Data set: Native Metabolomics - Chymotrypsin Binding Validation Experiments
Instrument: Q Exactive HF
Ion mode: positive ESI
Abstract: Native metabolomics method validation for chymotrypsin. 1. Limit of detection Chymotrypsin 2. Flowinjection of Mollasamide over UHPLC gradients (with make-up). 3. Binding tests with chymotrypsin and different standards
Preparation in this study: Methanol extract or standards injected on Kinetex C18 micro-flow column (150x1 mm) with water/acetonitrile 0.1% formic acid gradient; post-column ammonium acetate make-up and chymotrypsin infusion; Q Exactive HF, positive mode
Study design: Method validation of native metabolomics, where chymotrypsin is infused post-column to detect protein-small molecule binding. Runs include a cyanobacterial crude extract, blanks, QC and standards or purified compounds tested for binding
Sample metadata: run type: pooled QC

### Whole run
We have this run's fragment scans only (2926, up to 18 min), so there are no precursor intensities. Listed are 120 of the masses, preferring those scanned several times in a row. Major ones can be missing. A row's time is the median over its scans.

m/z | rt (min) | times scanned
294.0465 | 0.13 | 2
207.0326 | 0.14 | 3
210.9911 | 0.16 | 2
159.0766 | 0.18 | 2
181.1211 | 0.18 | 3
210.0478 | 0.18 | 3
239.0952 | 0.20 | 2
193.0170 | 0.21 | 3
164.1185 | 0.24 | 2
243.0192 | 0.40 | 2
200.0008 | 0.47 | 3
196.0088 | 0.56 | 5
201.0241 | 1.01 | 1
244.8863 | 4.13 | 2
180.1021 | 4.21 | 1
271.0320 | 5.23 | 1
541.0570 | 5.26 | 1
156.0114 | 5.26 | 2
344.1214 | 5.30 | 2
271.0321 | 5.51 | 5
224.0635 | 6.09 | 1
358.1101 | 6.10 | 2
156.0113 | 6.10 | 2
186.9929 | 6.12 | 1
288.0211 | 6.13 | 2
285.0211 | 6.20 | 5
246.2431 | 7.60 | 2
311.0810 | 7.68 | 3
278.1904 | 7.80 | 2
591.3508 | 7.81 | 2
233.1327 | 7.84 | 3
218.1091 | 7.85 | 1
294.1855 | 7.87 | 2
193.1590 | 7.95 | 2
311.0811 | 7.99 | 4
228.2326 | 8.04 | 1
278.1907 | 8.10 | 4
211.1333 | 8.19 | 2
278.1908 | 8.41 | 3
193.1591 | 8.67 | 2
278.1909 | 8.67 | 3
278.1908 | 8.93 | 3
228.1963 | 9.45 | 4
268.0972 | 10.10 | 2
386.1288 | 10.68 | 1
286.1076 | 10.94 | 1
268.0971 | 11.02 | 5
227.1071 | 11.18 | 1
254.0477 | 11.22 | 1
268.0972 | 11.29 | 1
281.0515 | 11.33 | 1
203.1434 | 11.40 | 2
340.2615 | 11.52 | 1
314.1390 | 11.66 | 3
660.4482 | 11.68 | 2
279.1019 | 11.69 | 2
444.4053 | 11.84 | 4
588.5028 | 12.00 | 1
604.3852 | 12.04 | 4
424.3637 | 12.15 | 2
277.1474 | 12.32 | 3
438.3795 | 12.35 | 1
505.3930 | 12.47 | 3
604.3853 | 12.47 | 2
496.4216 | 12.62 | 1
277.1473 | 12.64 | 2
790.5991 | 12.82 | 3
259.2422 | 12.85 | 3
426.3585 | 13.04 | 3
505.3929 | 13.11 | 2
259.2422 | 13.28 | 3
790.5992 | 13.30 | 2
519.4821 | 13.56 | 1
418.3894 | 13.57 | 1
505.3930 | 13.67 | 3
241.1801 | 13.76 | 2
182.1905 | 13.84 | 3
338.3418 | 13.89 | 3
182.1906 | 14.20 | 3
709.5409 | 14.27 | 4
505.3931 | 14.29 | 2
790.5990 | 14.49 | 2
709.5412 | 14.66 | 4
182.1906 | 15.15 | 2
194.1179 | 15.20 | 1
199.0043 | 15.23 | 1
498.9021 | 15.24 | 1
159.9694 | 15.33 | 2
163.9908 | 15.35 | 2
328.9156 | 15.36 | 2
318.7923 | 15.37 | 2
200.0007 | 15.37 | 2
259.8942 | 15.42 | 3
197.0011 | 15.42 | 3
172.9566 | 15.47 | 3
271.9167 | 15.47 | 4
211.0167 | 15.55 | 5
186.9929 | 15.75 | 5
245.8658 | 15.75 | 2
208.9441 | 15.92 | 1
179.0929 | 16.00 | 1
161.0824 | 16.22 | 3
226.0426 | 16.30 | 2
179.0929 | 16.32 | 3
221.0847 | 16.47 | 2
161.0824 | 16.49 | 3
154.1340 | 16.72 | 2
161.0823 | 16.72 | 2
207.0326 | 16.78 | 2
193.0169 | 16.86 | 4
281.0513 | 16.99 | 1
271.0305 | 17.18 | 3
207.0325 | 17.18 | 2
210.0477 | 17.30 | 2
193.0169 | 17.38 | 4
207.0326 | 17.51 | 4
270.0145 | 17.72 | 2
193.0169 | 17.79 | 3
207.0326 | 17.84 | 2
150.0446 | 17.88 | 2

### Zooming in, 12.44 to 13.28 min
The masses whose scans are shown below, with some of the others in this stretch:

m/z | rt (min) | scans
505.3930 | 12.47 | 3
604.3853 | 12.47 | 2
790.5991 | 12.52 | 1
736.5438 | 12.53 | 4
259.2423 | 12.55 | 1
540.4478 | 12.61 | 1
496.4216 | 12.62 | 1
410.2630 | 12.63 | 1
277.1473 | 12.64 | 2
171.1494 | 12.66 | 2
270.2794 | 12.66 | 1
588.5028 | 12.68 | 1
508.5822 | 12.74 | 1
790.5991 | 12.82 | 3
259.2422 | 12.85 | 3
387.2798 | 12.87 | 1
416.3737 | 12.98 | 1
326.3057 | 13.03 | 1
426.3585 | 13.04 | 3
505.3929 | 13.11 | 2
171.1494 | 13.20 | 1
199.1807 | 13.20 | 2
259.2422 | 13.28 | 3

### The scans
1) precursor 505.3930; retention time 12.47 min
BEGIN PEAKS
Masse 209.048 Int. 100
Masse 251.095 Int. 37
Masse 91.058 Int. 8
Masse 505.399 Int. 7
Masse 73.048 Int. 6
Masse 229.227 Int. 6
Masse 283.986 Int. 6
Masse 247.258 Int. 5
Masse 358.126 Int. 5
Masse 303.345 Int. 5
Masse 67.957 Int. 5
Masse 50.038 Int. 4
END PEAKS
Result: Formula candidates: C28H57O5S+ 0.18. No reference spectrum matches.

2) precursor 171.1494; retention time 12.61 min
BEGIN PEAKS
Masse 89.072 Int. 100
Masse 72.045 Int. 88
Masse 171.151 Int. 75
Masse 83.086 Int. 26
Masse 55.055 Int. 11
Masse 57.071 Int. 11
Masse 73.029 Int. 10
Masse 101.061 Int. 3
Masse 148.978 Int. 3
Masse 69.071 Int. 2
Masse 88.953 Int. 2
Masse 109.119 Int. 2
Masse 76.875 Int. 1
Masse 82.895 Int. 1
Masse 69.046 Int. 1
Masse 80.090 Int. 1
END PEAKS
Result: C9H19N2O+; most likely C9H18N2O as [M+H]+. No structure assigned.
Structure candidates for C9H18N2O [M+H]+, most likely first: 3-Cyclohexyl-1,1-dimethylurea, CN(C)C(=O)NC1CCCCC1 0.23; not listed 0.77
Peak formulas, by exact mass: 171.151: C9H19N2O+ (precursor); 89.072: C3H9N2O+ (loss of C6H10); 83.086: C6H11+ (loss of C3H8N2O); 72.045: C3H6NO+ (loss of C6H13N); 57.071: C4H9+; 55.055: C4H7+

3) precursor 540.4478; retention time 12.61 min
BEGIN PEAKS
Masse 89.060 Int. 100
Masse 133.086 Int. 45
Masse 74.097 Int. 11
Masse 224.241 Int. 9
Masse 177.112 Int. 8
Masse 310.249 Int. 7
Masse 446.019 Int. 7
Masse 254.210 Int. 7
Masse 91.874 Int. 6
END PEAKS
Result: C28H62NO8+; most likely C28H58O8 as [M+NH4]+. No structure assigned. Class: Organooxygen compounds.
Structure candidates for C28H58O8 [M+NH4]+, most likely first: CCCCCCCCCCCCCCOCCOCCOCCOCCOCCOCCOCCO 0.38; CCCCCCCCCCCCC(C)OCCOCCOCCOCCOCCOCCOCCO (in silico) 0.08; not listed 0.54

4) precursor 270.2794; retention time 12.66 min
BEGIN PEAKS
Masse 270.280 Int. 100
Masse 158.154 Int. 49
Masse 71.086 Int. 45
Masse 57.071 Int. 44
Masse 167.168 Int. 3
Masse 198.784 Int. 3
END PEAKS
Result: C17H36NO+; most likely C17H35NO as [M+H]+. No structure assigned.
Structure candidates for C17H35NO [M+H]+, most likely first: N,N-bis(2-ethylhexyl)formamide, CCCCC(CC)CN(C=O)CC(CC)CCCC 0.28; N,N-dioctylformamide, CCCCCCCCN(C=O)CCCCCCCC 0.06; N-octylnonanamide, CCCCCCCCNC(=O)CCCCCCCC 0.04; not listed 0.62
Peak formulas, by exact mass: 270.280: C17H36NO+ (precursor); 158.154: C9H20NO+; 71.086: C5H11+; 57.071: C4H9+

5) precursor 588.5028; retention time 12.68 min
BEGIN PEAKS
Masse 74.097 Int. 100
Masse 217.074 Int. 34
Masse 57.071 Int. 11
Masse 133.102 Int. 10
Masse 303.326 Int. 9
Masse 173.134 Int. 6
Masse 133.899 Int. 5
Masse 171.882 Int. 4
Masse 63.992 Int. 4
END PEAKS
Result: Fragments with one fitting formula: 173.134 C13H17+, 133.102 C10H13+, 74.097 C4H12N+, 57.071 C4H9+. Formula candidates: C34H70NO4S+ 0.09. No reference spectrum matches.

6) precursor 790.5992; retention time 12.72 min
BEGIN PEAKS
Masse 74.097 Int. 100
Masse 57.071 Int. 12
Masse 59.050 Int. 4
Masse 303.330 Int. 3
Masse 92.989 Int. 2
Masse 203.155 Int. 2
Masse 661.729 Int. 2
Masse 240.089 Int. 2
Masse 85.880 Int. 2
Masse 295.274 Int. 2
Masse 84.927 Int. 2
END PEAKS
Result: Fragments with one fitting formula: 74.097 C4H12N+, 57.071 C4H9+. No formula scored well. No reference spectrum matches.

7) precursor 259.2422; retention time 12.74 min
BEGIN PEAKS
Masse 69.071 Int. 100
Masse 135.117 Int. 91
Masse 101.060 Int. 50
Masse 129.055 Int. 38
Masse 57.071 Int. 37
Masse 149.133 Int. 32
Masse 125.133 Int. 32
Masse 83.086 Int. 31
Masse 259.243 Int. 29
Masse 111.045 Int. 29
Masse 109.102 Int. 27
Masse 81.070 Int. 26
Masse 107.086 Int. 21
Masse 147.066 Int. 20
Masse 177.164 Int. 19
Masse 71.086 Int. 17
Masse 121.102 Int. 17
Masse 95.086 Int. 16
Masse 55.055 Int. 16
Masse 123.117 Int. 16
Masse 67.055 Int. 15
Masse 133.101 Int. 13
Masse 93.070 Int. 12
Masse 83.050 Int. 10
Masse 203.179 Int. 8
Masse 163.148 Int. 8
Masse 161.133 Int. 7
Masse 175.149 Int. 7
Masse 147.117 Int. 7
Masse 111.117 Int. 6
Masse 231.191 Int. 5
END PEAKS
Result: Ion formula probably C19H31+.
Peak formulas, by exact mass: 259.243: C19H31+ (precursor); 177.164: C13H21+ (loss of C6H10); 175.149: C13H19+ (loss of C6H12); 161.133: C12H17+ (loss of C7H14); 149.133: C11H17+; 147.117: C11H15+; 135.117: C10H15+; 133.101: C10H13+; 125.133: C9H17+; 123.117: C9H15+; 121.102: C9H13+; 111.117: C8H15+; 109.102: C8H13+; 107.086: C8H11+; 95.086: C7H11+; 93.070: C7H9+; 83.086: C6H11+; 81.070: C6H9+; 71.086: C5H11+; 69.071: C5H9+; 67.055: C5H7+; 57.071: C4H9+; 55.055: C4H7+

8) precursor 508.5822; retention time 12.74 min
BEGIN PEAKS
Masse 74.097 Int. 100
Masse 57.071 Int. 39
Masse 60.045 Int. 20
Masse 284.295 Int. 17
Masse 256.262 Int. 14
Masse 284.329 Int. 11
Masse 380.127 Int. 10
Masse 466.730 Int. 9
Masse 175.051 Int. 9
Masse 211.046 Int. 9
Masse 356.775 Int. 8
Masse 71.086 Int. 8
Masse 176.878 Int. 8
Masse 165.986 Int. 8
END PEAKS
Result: Fragments with one fitting formula: 74.097 C4H12N+, 71.086 C5H11+, 60.045 C2H6NO+, 57.071 C4H9+. Formula candidates: C35H74N+ 0.43. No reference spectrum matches.

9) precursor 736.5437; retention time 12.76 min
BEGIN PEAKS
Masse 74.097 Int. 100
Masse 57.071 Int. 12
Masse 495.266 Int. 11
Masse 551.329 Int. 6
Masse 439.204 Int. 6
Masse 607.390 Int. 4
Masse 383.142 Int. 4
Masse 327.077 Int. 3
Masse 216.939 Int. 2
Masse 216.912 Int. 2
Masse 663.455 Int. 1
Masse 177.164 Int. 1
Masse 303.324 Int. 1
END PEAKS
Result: Fragments with one fitting formula: 74.097 C4H12N+, 57.071 C4H9+. No formula scored well. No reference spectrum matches.

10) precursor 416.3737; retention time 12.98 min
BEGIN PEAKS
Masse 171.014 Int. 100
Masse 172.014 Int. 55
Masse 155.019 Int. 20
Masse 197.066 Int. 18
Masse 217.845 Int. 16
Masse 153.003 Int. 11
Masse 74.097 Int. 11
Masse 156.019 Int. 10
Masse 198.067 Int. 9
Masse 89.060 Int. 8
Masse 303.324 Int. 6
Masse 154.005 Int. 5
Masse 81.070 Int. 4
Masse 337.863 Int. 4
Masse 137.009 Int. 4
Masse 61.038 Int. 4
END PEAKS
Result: Ion formula probably C24H50NO4+. Much of the strong signal is not assigned to this ion.

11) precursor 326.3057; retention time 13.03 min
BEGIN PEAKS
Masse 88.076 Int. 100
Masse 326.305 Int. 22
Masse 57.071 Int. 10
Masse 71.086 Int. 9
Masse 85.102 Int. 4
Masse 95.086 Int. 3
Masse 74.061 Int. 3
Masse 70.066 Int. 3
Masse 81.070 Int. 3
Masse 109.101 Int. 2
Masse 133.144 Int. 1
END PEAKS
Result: The ion is C20H40NO2+.
Peak formulas, by exact mass: 326.305: C20H40NO2+ (precursor); 88.076: C4H10NO+; 85.102: C6H13+; 71.086: C5H11+; 57.071: C4H9+

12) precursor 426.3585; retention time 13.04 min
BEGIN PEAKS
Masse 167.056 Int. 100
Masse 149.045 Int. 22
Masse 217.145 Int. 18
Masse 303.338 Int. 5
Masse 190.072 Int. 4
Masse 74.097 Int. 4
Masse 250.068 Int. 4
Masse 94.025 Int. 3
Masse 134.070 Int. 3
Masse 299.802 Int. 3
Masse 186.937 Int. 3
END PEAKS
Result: Reads as siloxane background ion.

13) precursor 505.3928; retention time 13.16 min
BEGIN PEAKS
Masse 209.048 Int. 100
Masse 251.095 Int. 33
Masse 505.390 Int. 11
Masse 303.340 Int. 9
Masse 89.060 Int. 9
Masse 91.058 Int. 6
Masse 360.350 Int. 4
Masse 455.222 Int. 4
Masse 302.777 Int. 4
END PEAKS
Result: Fragments with one fitting formula: 89.060 C4H9O2+. Formula candidates: C28H57O5S+ 0.29. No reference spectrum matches.

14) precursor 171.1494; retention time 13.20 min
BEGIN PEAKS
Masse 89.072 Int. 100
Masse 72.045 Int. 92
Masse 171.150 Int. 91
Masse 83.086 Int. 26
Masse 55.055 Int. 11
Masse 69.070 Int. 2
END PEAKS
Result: C9H19N2O+; most likely C9H18N2O as [M+H]+. No structure assigned.
Structure candidates for C9H18N2O [M+H]+, most likely first: 3-Cyclohexyl-1,1-dimethylurea, CN(C)C(=O)NC1CCCCC1 0.24; not listed 0.76
Peak formulas, by exact mass: 171.150: C9H19N2O+ (precursor); 89.072: C3H9N2O+ (loss of C6H10); 83.086: C6H11+ (loss of C3H8N2O); 72.045: C3H6NO+ (loss of C6H13N); 55.055: C4H7+

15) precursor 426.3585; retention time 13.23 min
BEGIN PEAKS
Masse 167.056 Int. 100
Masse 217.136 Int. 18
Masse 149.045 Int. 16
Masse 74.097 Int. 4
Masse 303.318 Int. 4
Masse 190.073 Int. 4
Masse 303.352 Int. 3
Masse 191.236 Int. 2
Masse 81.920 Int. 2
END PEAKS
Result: Reads as siloxane background ion.

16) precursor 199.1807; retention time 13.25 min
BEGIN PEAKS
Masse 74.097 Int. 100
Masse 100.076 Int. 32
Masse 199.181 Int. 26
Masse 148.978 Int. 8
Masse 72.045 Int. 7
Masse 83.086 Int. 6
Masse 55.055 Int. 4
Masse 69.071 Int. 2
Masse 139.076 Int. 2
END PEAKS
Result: C11H23N2O+; most likely C11H22N2O as [M+H]+. No structure assigned. Class: Organic carbonic acids and derivatives.
Structure candidates for C11H22N2O [M+H]+, most likely first: 3-cyclohexyl-1,1-diethylurea, CCN(CC)C(=O)NC1CCCCC1 0.20; not listed 0.80
Peak formulas, by exact mass: 199.181: C11H23N2O+ (precursor); 100.076: C5H10NO+ (loss of C6H13N); 83.086: C6H11+; 74.097: C4H12N+; 72.045: C3H6NO+

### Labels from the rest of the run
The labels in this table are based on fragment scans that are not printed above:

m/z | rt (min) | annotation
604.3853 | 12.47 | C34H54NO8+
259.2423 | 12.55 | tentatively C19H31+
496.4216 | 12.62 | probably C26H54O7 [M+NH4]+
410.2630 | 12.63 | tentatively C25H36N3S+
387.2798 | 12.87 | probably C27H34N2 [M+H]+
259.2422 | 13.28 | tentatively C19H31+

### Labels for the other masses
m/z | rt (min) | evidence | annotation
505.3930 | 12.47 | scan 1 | unlabelled
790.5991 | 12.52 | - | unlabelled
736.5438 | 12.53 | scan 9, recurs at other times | unlabelled (perhaps background, or a peak's tail)
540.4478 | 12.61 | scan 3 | probably C28H58O8 [M+NH4]+
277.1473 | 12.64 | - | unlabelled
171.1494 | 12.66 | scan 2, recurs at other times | probably C9H18N2O [M+H]+ (perhaps background, or a peak's tail)
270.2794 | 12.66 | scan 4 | probably C17H35NO [M+H]+
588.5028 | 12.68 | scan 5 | unlabelled
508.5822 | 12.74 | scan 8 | unlabelled
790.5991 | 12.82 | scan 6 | unlabelled
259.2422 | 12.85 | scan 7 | tentatively C19H31+
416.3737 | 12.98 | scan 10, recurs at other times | tentatively C24H50NO4+ (the spectrum may be mixed) (perhaps background, or a peak's tail)
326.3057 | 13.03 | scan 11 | C20H40NO2+
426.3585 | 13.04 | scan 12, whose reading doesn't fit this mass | unlabelled
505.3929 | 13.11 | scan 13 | unlabelled
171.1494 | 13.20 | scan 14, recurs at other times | probably C9H18N2O [M+H]+ (perhaps background, or a peak's tail)
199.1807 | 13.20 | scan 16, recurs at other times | probably C11H22N2O [M+H]+ (perhaps background, or a peak's tail)